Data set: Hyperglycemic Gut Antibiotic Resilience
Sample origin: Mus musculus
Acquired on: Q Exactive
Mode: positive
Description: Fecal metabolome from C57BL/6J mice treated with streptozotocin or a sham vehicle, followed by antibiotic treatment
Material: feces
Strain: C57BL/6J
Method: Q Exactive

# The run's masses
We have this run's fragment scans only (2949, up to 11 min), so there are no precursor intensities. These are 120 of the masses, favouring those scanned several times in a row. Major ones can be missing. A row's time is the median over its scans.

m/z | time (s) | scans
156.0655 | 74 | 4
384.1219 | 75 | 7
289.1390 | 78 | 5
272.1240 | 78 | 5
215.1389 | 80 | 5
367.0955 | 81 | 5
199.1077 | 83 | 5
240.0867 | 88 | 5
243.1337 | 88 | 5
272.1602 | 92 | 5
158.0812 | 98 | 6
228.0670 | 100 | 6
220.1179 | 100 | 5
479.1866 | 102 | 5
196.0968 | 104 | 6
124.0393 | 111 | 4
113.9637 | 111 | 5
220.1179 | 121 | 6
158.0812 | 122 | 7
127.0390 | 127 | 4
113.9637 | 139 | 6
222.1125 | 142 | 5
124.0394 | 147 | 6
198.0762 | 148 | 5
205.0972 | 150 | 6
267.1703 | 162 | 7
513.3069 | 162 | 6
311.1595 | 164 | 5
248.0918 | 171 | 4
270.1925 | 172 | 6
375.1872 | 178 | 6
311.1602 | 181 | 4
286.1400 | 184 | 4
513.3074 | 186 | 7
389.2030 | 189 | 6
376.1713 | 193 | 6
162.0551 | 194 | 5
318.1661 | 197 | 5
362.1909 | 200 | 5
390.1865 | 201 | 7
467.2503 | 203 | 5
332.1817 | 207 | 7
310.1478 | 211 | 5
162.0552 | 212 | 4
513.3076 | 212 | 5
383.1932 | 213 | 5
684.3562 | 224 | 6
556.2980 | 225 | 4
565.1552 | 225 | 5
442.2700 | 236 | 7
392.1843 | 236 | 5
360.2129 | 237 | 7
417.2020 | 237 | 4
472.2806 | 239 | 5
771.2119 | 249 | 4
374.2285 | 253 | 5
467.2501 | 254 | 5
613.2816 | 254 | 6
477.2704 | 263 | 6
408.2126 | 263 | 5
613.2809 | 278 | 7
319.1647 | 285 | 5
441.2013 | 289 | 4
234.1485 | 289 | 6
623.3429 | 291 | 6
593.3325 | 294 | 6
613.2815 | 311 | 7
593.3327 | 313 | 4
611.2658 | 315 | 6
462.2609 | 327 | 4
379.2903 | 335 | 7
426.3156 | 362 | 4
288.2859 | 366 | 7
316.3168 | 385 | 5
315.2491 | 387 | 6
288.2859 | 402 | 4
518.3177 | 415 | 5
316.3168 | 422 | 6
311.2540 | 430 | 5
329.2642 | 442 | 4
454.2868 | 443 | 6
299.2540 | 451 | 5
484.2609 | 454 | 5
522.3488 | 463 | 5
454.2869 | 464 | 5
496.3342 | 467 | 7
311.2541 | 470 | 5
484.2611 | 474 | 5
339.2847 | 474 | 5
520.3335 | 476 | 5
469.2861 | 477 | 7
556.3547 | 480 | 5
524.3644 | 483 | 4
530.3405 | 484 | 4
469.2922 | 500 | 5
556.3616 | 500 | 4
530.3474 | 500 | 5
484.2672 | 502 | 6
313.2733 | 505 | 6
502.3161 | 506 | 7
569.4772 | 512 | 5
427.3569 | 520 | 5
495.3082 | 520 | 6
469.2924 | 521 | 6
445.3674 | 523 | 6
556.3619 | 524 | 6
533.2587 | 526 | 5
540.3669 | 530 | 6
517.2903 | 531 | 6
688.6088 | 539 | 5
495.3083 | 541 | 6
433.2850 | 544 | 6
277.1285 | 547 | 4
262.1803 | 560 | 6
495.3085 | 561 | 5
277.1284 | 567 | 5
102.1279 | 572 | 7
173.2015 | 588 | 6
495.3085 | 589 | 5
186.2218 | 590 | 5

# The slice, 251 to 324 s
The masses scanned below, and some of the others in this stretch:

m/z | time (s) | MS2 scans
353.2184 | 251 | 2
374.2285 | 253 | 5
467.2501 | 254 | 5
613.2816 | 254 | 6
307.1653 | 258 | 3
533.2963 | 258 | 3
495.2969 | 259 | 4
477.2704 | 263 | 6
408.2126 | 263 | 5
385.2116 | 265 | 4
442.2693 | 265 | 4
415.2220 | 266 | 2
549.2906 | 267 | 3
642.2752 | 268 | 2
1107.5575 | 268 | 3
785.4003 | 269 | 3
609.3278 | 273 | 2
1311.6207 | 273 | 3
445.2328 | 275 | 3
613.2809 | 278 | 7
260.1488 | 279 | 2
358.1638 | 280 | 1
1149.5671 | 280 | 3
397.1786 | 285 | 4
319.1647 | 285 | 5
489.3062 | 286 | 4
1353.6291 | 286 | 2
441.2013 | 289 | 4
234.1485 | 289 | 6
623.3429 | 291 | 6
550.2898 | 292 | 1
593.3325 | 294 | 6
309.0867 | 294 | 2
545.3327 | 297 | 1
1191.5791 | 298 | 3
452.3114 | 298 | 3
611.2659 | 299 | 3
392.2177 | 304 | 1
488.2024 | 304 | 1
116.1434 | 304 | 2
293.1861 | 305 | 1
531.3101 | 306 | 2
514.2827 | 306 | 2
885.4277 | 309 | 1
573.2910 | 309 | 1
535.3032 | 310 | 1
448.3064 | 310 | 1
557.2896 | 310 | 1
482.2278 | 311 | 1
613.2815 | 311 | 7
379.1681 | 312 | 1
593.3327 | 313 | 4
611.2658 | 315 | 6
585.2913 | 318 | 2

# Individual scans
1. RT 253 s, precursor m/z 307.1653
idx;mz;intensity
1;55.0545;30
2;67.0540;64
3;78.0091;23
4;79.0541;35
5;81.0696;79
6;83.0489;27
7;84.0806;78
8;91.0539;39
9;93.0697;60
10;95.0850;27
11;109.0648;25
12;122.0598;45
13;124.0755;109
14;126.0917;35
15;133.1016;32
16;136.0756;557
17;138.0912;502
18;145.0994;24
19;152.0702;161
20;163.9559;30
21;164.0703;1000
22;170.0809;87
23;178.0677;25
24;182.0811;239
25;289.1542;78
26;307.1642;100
Best ion formula, uncertain: C16H23N2O4+. Estimated probability 0.72.
Annotated peaks:
67.0540 C5H7+
81.0696 C6H9+
84.0806 C5H10N+
93.0697 C7H9+
122.0598 C7H8NO+
124.0755 C7H10NO+
136.0756 C8H10NO+
138.0912 C8H12NO+
152.0702 C8H10NO2+
164.0703 C9H10NO2+
170.0809 C8H12NO3+
182.0811 C9H12NO3+
289.1542 C16H21N2O3+
307.1642 C16H23N2O4+ precursor

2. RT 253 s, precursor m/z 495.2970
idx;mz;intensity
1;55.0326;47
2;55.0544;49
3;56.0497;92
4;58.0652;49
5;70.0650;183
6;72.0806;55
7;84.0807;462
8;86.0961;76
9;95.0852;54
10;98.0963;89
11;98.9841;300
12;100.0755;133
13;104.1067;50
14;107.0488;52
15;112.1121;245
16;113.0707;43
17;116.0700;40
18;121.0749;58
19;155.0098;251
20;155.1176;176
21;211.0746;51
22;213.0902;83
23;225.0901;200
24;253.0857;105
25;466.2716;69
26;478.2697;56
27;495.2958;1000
Likely formula C28H38N4O4 ([M+H]+, ion C28H39N4O4+). Estimated probability 0.90. Likely class: Macrolactams.
Annotated peaks:
55.0544 C4H7+
56.0497 C3H6N+
58.0652 C3H8N+
70.0650 C4H8N+
72.0806 C4H10N+
84.0807 C5H10N+
86.0961 C5H12N+
95.0852 C7H11+
98.0963 C6H12N+
100.0755 C5H10NO+
104.1067 C5H14NO+
107.0488 C7H7O+
112.1121 C7H14N+
113.0707 C5H9N2O+
116.0700 C5H10NO2+
121.0749 C7H9N2+
155.1176 C8H15N2O+
211.0746 C14H11O2+
213.0902 C14H13O2+
225.0901 C15H13O2+
253.0857 C16H13O3+
466.2716 C27H36N3O4+
478.2697 C28H36N3O4+
495.2958 C28H39N4O4+ precursor
Candidates for C28H38N4O4 [M+H]+, with the chance of each:
17% O=C1CC2NCCCNCCCCN(CCCN1)C(=O)CCc1ccc(O)c(c1)Oc1ccc2cc1 (in silico)
3% O=C1CC2NCCCNCCCCN(CCCN1)C(=O)C(Cc1ccc(O)cc1)c1cc2ccc1O (in silico)
80% something else

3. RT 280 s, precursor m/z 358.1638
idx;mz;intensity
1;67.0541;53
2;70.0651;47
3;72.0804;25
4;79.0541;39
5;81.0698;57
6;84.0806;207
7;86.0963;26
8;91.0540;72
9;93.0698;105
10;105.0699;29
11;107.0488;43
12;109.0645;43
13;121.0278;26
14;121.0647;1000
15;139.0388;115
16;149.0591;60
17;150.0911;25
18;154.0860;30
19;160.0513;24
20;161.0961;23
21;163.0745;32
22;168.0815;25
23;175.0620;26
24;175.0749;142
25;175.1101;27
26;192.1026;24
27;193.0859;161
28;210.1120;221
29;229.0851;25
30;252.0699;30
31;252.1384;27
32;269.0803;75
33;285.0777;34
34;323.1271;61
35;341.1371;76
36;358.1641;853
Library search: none. Tentative formulas, best first: C20H24NO5+, score 0.79. If C20H24NO5+: assigned product ions: 341.1371 C20H21O5+, 323.1271 C20H19O4+, 269.0803 C16H13O4+, 210.1120 C11H16NO3+, 193.0859 C11H13O3+, 175.0749 C11H11O2+, 149.0591 C9H9O2+, 139.0388 C7H7O3+, 121.0647 C8H9O+, 109.0645 C7H9O+, 107.0488 C7H7O+, 93.0698 C7H9+, 91.0540 C7H7+, 81.0698 C6H9+, 67.0541 C5H7+.

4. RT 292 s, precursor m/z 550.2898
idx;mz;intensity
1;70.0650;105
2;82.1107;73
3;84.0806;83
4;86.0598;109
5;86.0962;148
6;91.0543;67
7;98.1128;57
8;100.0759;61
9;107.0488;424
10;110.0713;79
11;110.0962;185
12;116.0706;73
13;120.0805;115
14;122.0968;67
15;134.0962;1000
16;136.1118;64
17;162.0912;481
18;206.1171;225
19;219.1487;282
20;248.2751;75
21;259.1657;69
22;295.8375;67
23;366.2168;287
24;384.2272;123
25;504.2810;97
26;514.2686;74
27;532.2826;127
Best ion formula, uncertain: C29H41N3NaO6+. Another ion of the same compound would help confirm this. Estimated probability 0.64.
Annotated peaks:
70.0650 C4H8N+
84.0806 C5H10N+
86.0598 C4H8NO+
86.0962 C5H12N+
91.0543 C7H7+
100.0759 C5H10NO+
107.0488 C7H7O+
110.0713 C5H8N3+
110.0962 C7H12N+
116.0706 C5H10NO2+
120.0805 C8H10N+
122.0968 C8H12N+
134.0962 C9H12N+
136.1118 C9H14N+
162.0912 C10H12NO+
206.1171 C12H16NO2+
219.1487 C13H19N2O+
504.2810 C28H39N3NaO4+

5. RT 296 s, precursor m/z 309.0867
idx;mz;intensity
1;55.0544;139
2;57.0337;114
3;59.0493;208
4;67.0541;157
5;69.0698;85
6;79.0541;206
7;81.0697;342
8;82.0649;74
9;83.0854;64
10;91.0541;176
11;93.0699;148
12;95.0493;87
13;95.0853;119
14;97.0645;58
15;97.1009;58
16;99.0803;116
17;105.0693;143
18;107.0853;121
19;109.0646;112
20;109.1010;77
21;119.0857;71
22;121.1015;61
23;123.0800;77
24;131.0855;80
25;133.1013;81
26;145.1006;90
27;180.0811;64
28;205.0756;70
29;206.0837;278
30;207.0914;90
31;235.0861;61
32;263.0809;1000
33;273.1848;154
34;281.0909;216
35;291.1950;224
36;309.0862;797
[M+H]+ of C17H12N2O4; best candidate, uncertain: Flazin, O=C(O)c1cc2c([nH]c3ccccc32)c(-c2ccc(CO)o2)n1. Estimated probability 0.70.
Annotated peaks:
57.0337 C3H5O+
67.0541 C5H7+
79.0541 C6H7+
91.0541 C7H7+
95.0493 C6H7O+
180.0811 C13H10N+
205.0756 C14H9N2+
206.0837 C14H10N2+•
207.0914 C14H11N2+
235.0861 C15H11N2O+
263.0809 C16H11N2O2+
281.0909 C16H13N2O3+
309.0862 C17H13N2O4+ precursor
Candidates for C17H12N2O4 [M+H]+, with the chance of each:
70% Flazin, O=C(O)c1cc2c([nH]c3ccccc32)c(-c2ccc(CO)o2)n1
30% something else

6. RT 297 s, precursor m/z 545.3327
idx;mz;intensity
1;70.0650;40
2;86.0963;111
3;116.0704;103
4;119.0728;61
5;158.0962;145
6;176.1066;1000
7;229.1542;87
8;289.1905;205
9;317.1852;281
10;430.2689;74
Likely formula C29H44N4O6 ([M+H]+, ion C29H45N4O6+). Estimated probability 0.78.
Annotated peaks:
70.0650 C4H8N+
86.0963 C5H12N+
116.0704 C5H10NO2+
158.0962 C11H12N+
176.1066 C11H14NO+
229.1542 C11H21N2O3+
289.1905 C17H25N2O2+
317.1852 C18H25N2O3+
430.2689 C24H36N3O4+

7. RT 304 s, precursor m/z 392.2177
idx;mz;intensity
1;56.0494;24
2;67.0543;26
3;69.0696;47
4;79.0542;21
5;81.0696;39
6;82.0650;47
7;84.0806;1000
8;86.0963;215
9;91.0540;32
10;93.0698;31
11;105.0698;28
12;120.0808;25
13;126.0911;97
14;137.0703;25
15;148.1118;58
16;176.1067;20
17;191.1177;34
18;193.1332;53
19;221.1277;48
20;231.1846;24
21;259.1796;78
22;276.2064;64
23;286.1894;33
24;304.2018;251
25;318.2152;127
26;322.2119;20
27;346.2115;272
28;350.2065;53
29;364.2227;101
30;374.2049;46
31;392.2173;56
Best ion formula, uncertain: C20H30N3O5+. Estimated probability 0.78.
Annotated peaks:
69.0696 C5H9+
82.0650 C5H8N+
84.0806 C5H10N+
86.0963 C5H12N+
126.0911 C7H12NO+
148.1118 C10H14N+
193.1332 C11H17N2O+
221.1277 C12H17N2O2+
259.1796 C16H23N2O+
276.2064 C16H26N3O+
304.2018 C17H26N3O2+
346.2115 C19H28N3O3+
350.2065 C18H28N3O4+
364.2227 C19H30N3O4+
374.2049 C20H28N3O4+
392.2173 C20H30N3O5+ precursor

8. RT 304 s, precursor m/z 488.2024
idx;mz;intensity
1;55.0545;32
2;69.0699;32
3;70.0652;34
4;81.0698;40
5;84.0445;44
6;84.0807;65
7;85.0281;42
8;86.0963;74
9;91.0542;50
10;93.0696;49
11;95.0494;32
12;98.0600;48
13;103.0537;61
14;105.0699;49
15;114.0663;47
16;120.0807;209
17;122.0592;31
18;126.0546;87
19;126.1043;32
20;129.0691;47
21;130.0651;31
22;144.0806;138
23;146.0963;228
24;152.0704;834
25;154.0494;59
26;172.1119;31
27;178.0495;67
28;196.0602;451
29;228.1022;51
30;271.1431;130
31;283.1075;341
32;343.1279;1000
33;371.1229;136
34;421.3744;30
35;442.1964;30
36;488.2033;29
Likely formula C24H29N3O8 ([M+H]+, ion C24H30N3O8+). Estimated probability 0.89.
Annotated peaks:
81.0698 C6H9+
84.0445 C4H6NO+
84.0807 C5H10N+
85.0281 C4H5O2+
86.0963 C5H12N+
91.0542 C7H7+
93.0696 C7H9+
98.0600 C5H8NO+
103.0537 C8H7+
105.0699 C8H9+
114.0663 C4H8N3O+
120.0807 C8H10N+
126.0546 C6H8NO2+
129.0691 C10H9+
144.0806 C10H10N+
146.0963 C10H12N+
152.0704 C8H10NO2+
154.0494 C7H8NO3+
178.0495 C9H8NO3+
196.0602 C9H10NO4+
228.1022 C14H14NO2+
271.1431 C16H19N2O2+
283.1075 C16H15N2O3+
343.1279 C18H19N2O5+
371.1229 C19H19N2O6+
488.2033 C24H30N3O8+ precursor

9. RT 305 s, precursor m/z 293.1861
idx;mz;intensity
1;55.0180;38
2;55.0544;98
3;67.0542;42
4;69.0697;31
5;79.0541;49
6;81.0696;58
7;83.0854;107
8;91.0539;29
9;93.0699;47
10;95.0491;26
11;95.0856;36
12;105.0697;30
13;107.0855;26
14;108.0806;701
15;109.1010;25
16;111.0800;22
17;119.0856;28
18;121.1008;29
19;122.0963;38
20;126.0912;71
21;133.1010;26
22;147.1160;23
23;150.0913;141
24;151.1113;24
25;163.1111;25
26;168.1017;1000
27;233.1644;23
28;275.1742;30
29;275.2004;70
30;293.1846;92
Ion formula C16H25N2O3+; adduct and structure open. A better scan would help confirm this. Estimated probability 0.96.
Annotated peaks:
55.0544 C4H7+
67.0542 C5H7+
79.0541 C6H7+
81.0696 C6H9+
83.0854 C6H11+
93.0699 C7H9+
108.0806 C7H10N+
126.0912 C7H12NO+
150.0913 C9H12NO+
168.1017 C9H14NO2+
293.1846 C16H25N2O3+ precursor

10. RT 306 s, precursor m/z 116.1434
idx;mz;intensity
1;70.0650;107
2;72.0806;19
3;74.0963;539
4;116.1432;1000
Likely formula C7H17N ([M+H]+, ion C7H18N+). Estimated probability 0.89.
Annotated peaks:
74.0963 C4H12N+
116.1432 C7H18N+ precursor
Candidates for C7H17N [M+H]+, with the chance of each:
17% Butylisopropylamine, CCCCNC(C)C
3% methanidyl(dipropyl)azanium, [CH2-][NH+](CCC)CCC
80% something else

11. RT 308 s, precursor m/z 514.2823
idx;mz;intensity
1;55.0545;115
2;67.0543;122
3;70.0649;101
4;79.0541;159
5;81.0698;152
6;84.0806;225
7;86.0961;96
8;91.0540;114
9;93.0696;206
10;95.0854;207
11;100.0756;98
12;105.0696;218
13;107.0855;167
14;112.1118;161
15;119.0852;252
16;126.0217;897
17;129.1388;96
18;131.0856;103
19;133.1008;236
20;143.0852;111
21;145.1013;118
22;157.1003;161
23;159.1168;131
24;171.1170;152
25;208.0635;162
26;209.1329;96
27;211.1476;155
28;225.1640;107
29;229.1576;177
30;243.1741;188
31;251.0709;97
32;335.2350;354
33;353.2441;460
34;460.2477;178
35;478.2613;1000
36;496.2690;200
Likely formula C26H43NO7S ([M+H]+, ion C26H44NO7S+). Estimated probability 0.90. Likely class: Steroids and steroid derivatives.
Annotated peaks:
55.0545 C4H7+
67.0543 C5H7+
70.0649 C4H8N+
79.0541 C6H7+
81.0698 C6H9+
84.0806 C5H10N+
86.0961 C5H12N+
91.0540 C7H7+
93.0696 C7H9+
95.0854 C7H11+
100.0756 C5H10NO+
105.0696 C8H9+
107.0855 C8H11+
112.1118 C7H14N+
119.0852 C9H11+
126.0217 C2H8NO3S+
131.0856 C10H11+
133.1008 C10H13+
143.0852 C11H11+
145.1013 C11H13+
157.1003 C12H13+
159.1168 C12H15+
171.1170 C13H15+
208.0635 C7H14NO4S+
209.1329 C16H17+
211.1476 C16H19+
225.1640 C17H21+
229.1576 C16H21O+
243.1741 C17H23O+
251.0709 C16H11O3+
335.2350 C24H31O+
460.2477 C23H40O7S+•
478.2613 C26H40NO5S+
Candidates for C26H43NO7S [M+H]+, with the chance of each:
7% 7-oxo-taurodeoxycholate, CC(CCC(=O)NCCS(=O)(=O)O)C1CCC2C3C(=O)CC4CC(O)CCC4(C)C3CC(O)C12C
6% CC(CCC(=O)NCCS(=O)(=O)O)C1CCC2C3C(=O)C(O)C4CC(O)CCC4(C)C3CCC12C (in silico)
87% something else

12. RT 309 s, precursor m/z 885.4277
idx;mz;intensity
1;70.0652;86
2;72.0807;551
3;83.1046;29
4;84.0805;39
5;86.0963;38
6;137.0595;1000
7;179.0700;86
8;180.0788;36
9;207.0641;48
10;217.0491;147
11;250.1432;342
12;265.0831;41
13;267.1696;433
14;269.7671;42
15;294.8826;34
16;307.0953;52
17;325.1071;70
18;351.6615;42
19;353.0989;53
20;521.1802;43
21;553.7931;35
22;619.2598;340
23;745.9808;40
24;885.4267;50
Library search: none. No confident formula. Small ions: 72.0807 C4H10N+, 70.0652 C4H8N+.

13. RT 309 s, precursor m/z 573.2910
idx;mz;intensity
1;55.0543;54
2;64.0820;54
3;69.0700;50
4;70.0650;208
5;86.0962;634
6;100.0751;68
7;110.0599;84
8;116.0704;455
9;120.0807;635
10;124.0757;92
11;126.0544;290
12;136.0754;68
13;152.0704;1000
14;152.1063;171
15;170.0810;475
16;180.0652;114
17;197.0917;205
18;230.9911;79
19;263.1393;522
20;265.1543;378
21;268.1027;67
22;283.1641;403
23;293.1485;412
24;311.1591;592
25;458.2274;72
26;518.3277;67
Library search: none. No confident formula. Small ions: 170.0810 C8H12NO3+, 152.0704 C8H10NO2+, 136.0754 C8H10NO+, 124.0757 C7H10NO+, 120.0807 C8H10N+, 116.0704 C5H10NO2+, 110.0599 C6H8NO+, 86.0962 C5H12N+, 70.0650 C4H8N+, 55.0543 C4H7+.

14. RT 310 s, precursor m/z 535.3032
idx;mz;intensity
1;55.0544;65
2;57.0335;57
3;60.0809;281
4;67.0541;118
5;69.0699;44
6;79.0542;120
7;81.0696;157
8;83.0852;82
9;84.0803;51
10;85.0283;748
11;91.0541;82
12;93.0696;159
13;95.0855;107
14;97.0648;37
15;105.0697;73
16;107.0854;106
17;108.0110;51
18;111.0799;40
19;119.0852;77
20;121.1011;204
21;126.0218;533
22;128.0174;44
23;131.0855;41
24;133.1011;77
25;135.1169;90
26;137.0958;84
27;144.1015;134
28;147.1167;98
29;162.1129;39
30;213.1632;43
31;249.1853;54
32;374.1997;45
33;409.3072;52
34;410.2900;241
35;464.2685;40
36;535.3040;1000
Likely formula C25H46N2O8S ([M+H]+, ion C25H47N2O8S+). Estimated probability 0.81.
Annotated peaks:
55.0544 C4H7+
57.0335 C3H5O+
60.0809 C3H10N+
67.0541 C5H7+
69.0699 C5H9+
79.0542 C6H7+
81.0696 C6H9+
83.0852 C6H11+
84.0803 C5H10N+
85.0283 C4H5O2+
91.0541 C7H7+
93.0696 C7H9+
95.0855 C7H11+
97.0648 C6H9O+
105.0697 C8H9+
107.0854 C8H11+
108.0110 C2H6NO2S+
111.0799 C7H11O+
119.0852 C9H11+
121.1011 C9H13+
126.0218 C2H8NO3S+
131.0855 C10H11+
133.1011 C10H13+
135.1169 C10H15+
137.0958 C9H13O+
144.1015 C7H14NO2+
147.1167 C11H15+
162.1129 C7H16NO3+
213.1632 C16H21+
249.1853 C16H25O2+
374.1997 C18H32NO5S+
410.2900 C23H40NO5+
464.2685 C22H42NO7S+
535.3040 C25H47N2O8S+ precursor
Candidates for C25H46N2O8S [M+H]+, with the chance of each:
18% C[N+](C)(C)CC(CC(=O)[O-])OC(=O)CCCCCCCC=CCCCCCC(=O)NCCS(=O)(=O)O (in silico)
82% something else

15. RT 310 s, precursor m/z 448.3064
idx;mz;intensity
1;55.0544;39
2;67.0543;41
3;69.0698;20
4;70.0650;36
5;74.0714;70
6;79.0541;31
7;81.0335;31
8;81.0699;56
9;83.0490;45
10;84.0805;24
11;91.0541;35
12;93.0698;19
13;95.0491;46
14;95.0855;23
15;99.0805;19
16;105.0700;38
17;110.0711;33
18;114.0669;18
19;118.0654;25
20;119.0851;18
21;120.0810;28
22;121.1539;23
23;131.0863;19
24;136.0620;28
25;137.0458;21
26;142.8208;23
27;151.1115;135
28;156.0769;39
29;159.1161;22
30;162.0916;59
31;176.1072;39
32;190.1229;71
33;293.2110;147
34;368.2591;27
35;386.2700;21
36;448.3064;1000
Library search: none. No confident formula. Small ions: 159.1161 C12H15+, 151.1115 C10H15O+, 120.0810 C8H10N+, 119.0851 C9H11+, 118.0654 C8H8N+, 110.0711 C5H8N3+, 105.0700 C8H9+, 99.0805 C6H11O+, 95.0855 C7H11+, 95.0491 C6H7O+, 93.0698 C7H9+, 91.0541 C7H7+, 84.0805 C5H10N+, 83.0490 C5H7O+, 81.0699 C6H9+, 81.0335 C5H5O+, 79.0541 C6H7+, 74.0714 C2H8N3+, 70.0650 C4H8N+, 69.0698 C5H9+, 67.0543 C5H7+, 55.0544 C4H7+.

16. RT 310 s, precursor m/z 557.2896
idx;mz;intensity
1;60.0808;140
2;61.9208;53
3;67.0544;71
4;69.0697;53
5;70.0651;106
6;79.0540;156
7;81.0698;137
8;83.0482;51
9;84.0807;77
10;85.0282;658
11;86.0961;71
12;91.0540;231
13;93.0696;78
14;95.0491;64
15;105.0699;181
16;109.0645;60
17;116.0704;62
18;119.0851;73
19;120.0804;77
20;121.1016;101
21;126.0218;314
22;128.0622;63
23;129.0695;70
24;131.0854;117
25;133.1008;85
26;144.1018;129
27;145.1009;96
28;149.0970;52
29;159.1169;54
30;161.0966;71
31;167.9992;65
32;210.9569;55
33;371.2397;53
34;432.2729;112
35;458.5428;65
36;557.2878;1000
Likely formula C25H46N2O8S ([M+Na]+, ion C25H46N2NaO8S+). Another ion of the same compound would help confirm this. Estimated probability 0.72.
Annotated peaks:
60.0808 C3H10N+
67.0544 C5H7+
69.0697 C5H9+
70.0651 C4H8N+
79.0540 C6H7+
81.0698 C6H9+
83.0482 C5H7O+
84.0807 C5H10N+
85.0282 C4H5O2+
86.0961 C5H12N+
91.0540 C7H7+
93.0696 C7H9+
95.0491 C6H7O+
105.0699 C8H9+
109.0645 C7H9O+
116.0704 C5H10NO2+
119.0851 C9H11+
120.0804 C8H10N+
121.1016 C9H13+
126.0218 C2H8NO3S+
129.0695 C10H9+
131.0854 C10H11+
133.1008 C10H13+
144.1018 C7H14NO2+
145.1009 C11H13+
159.1169 C12H15+
161.0966 C11H13O+
557.2878 C25H46N2NaO8S+ precursor

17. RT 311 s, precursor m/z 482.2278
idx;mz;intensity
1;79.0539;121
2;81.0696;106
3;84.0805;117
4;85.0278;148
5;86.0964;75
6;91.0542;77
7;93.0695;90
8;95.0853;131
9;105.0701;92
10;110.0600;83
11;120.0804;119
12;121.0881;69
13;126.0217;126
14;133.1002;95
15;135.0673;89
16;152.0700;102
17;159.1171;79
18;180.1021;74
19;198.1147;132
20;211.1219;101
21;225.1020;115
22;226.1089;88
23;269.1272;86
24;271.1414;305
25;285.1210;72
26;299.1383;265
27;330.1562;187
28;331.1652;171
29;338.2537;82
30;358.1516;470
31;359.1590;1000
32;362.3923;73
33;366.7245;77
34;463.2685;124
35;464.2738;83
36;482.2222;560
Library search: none. Tentative formulas, best first: C26H32N3O6+, score 0.17. Small ions: 159.1171 C12H15+, 133.1002 C10H13+, 120.0804 C8H10N+, 110.0600 C6H8NO+, 105.0701 C8H9+, 95.0853 C7H11+, 93.0695 C7H9+, 91.0542 C7H7+, 86.0964 C5H12N+, 85.0278 C4H5O2+, 84.0805 C5H10N+, 81.0696 C6H9+, 79.0539 C6H7+.

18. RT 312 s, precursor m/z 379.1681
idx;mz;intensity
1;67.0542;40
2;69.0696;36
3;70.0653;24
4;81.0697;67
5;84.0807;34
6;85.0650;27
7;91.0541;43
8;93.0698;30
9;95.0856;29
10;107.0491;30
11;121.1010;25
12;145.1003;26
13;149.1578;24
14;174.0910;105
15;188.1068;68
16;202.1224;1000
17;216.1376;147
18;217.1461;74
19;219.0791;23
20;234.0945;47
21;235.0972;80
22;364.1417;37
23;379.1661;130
Best ion formula, uncertain: C19H27N2O4S+. Another ion of the same compound would help confirm this. Estimated probability 0.69.
Annotated peaks:
67.0542 C5H7+
81.0697 C6H9+
91.0541 C7H7+
174.0910 C11H12NO+
188.1068 C12H14NO+
202.1224 C13H16NO+
216.1376 C14H18NO+
234.0945 C13H16NOS+
235.0972 C13H15O4+
379.1661 C19H27N2O4S+ precursor

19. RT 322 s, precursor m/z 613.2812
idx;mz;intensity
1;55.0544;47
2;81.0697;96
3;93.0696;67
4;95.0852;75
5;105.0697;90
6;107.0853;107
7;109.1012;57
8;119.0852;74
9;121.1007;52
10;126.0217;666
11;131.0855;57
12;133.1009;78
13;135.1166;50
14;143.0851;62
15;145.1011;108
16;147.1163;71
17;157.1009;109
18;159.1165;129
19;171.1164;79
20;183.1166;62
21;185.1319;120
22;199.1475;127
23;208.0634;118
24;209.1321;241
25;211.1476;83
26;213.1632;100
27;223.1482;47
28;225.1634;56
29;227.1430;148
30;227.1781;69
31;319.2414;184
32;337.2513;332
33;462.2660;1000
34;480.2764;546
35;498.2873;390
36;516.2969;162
[M+NH4]+ of C26H45NO10S2; a weak lead is 3-Sulfocholyltaurine, CC(CCC(=O)NCCS(=O)(=O)O)C1CCC2C3C(O)CC4CC(OS(=O)(=O)O)CCC4(C)C3CC(O)C12C or something close to it. Estimated probability 0.52.
Annotated peaks:
55.0544 C4H7+
81.0697 C6H9+
93.0696 C7H9+
95.0852 C7H11+
105.0697 C8H9+
107.0853 C8H11+
109.1012 C8H13+
119.0852 C9H11+
121.1007 C9H13+
126.0217 C2H8NO3S+
131.0855 C10H11+
133.1009 C10H13+
135.1166 C10H15+
143.0851 C11H11+
145.1011 C11H13+
147.1163 C11H15+
157.1009 C12H13+
159.1165 C12H15+
171.1164 C13H15+
183.1166 C14H15+
185.1319 C14H17+
199.1475 C15H19+
208.0634 C7H14NO4S+
211.1476 C16H19+
213.1632 C16H21+
225.1634 C17H21+
227.1430 C16H19O+
227.1781 C17H23+
516.2969 C26H46NO7S+
Candidates for C26H45NO10S2 [M+NH4]+, with the chance of each:
26% 3-Sulfocholyltaurine, CC(CCC(=O)NCCS(=O)(=O)O)C1CCC2C3C(O)CC4CC(OS(=O)(=O)O)CCC4(C)C3CC(O)C12C
16% CC(CCC(=O)NCCS(=O)(=O)O)C1CCC2C3C(OS(=O)(=O)O)CC4CC(O)CCC4(C)C3CC(O)C12C
58% something else

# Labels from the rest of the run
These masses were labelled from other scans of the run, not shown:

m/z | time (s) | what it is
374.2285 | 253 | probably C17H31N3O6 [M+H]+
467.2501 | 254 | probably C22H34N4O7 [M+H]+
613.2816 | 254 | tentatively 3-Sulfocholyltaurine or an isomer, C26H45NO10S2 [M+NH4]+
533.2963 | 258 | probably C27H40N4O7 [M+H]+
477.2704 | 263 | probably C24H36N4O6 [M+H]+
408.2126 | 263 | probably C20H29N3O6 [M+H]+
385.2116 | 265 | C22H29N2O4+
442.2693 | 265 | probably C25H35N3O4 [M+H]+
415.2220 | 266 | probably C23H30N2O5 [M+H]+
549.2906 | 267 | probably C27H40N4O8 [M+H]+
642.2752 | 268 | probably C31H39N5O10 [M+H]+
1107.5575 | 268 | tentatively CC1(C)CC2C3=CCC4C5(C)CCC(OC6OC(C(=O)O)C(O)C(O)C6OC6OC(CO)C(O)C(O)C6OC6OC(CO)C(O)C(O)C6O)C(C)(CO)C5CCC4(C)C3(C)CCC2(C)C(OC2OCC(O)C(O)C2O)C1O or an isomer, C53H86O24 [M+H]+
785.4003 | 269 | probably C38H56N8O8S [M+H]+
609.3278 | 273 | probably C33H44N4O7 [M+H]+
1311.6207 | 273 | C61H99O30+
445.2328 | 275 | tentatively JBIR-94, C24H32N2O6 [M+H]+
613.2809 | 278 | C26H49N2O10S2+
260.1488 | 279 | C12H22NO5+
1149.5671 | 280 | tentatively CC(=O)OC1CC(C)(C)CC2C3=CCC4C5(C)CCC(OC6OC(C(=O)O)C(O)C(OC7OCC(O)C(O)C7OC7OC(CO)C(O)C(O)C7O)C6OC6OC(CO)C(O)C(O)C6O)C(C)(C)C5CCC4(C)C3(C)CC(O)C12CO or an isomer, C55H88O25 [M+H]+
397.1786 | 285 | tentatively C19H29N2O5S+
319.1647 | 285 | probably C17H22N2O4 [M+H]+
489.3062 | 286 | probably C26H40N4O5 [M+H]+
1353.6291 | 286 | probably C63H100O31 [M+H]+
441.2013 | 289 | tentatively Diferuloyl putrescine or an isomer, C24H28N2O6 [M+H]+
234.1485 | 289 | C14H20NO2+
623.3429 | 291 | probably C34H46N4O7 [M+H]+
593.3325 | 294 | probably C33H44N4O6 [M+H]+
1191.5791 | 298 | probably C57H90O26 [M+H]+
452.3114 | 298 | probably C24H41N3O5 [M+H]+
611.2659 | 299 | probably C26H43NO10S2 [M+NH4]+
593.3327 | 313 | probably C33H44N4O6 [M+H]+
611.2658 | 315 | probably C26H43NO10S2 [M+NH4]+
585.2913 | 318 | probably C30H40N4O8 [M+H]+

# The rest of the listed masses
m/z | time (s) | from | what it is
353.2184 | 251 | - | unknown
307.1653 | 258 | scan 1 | tentatively C16H23N2O4+
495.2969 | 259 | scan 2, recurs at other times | probably C28H38N4O4 [M+H]+ (perhaps background, or a peak's tail)
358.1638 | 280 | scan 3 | unknown
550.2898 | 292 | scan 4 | tentatively C29H41N3NaO6+
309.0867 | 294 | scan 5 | tentatively Flazin, C17H12N2O4 [M+H]+
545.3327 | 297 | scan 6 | probably C29H44N4O6 [M+H]+
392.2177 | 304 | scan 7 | tentatively C20H30N3O5+
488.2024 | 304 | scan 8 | probably C24H29N3O8 [M+H]+
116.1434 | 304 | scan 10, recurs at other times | probably C7H17N [M+H]+ (perhaps background, or a peak's tail)
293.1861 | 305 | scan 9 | probably C16H25N2O3+
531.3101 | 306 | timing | probably [M+NH4]+ of the molecule that gives 514.2827 (C26H43NO7S)
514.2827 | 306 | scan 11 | probably C26H43NO7S [M+H]+
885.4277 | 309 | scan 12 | unknown
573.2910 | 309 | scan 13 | unknown
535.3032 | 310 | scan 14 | probably C25H46N2O8S [M+H]+
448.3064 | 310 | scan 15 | unknown
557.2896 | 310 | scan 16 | probably C25H46N2O8S [M+Na]+
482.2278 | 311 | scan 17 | unknown
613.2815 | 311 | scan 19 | tentatively 3-Sulfocholyltaurine or an isomer, C26H45NO10S2 [M+NH4]+
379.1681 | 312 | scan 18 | tentatively C19H27N2O4S+

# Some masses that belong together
- At 306 s, 2 masses probably come from one molecule, C26H43NO7S: 514.2827 [M+H]+ and 531.3101 [M+NH4]+.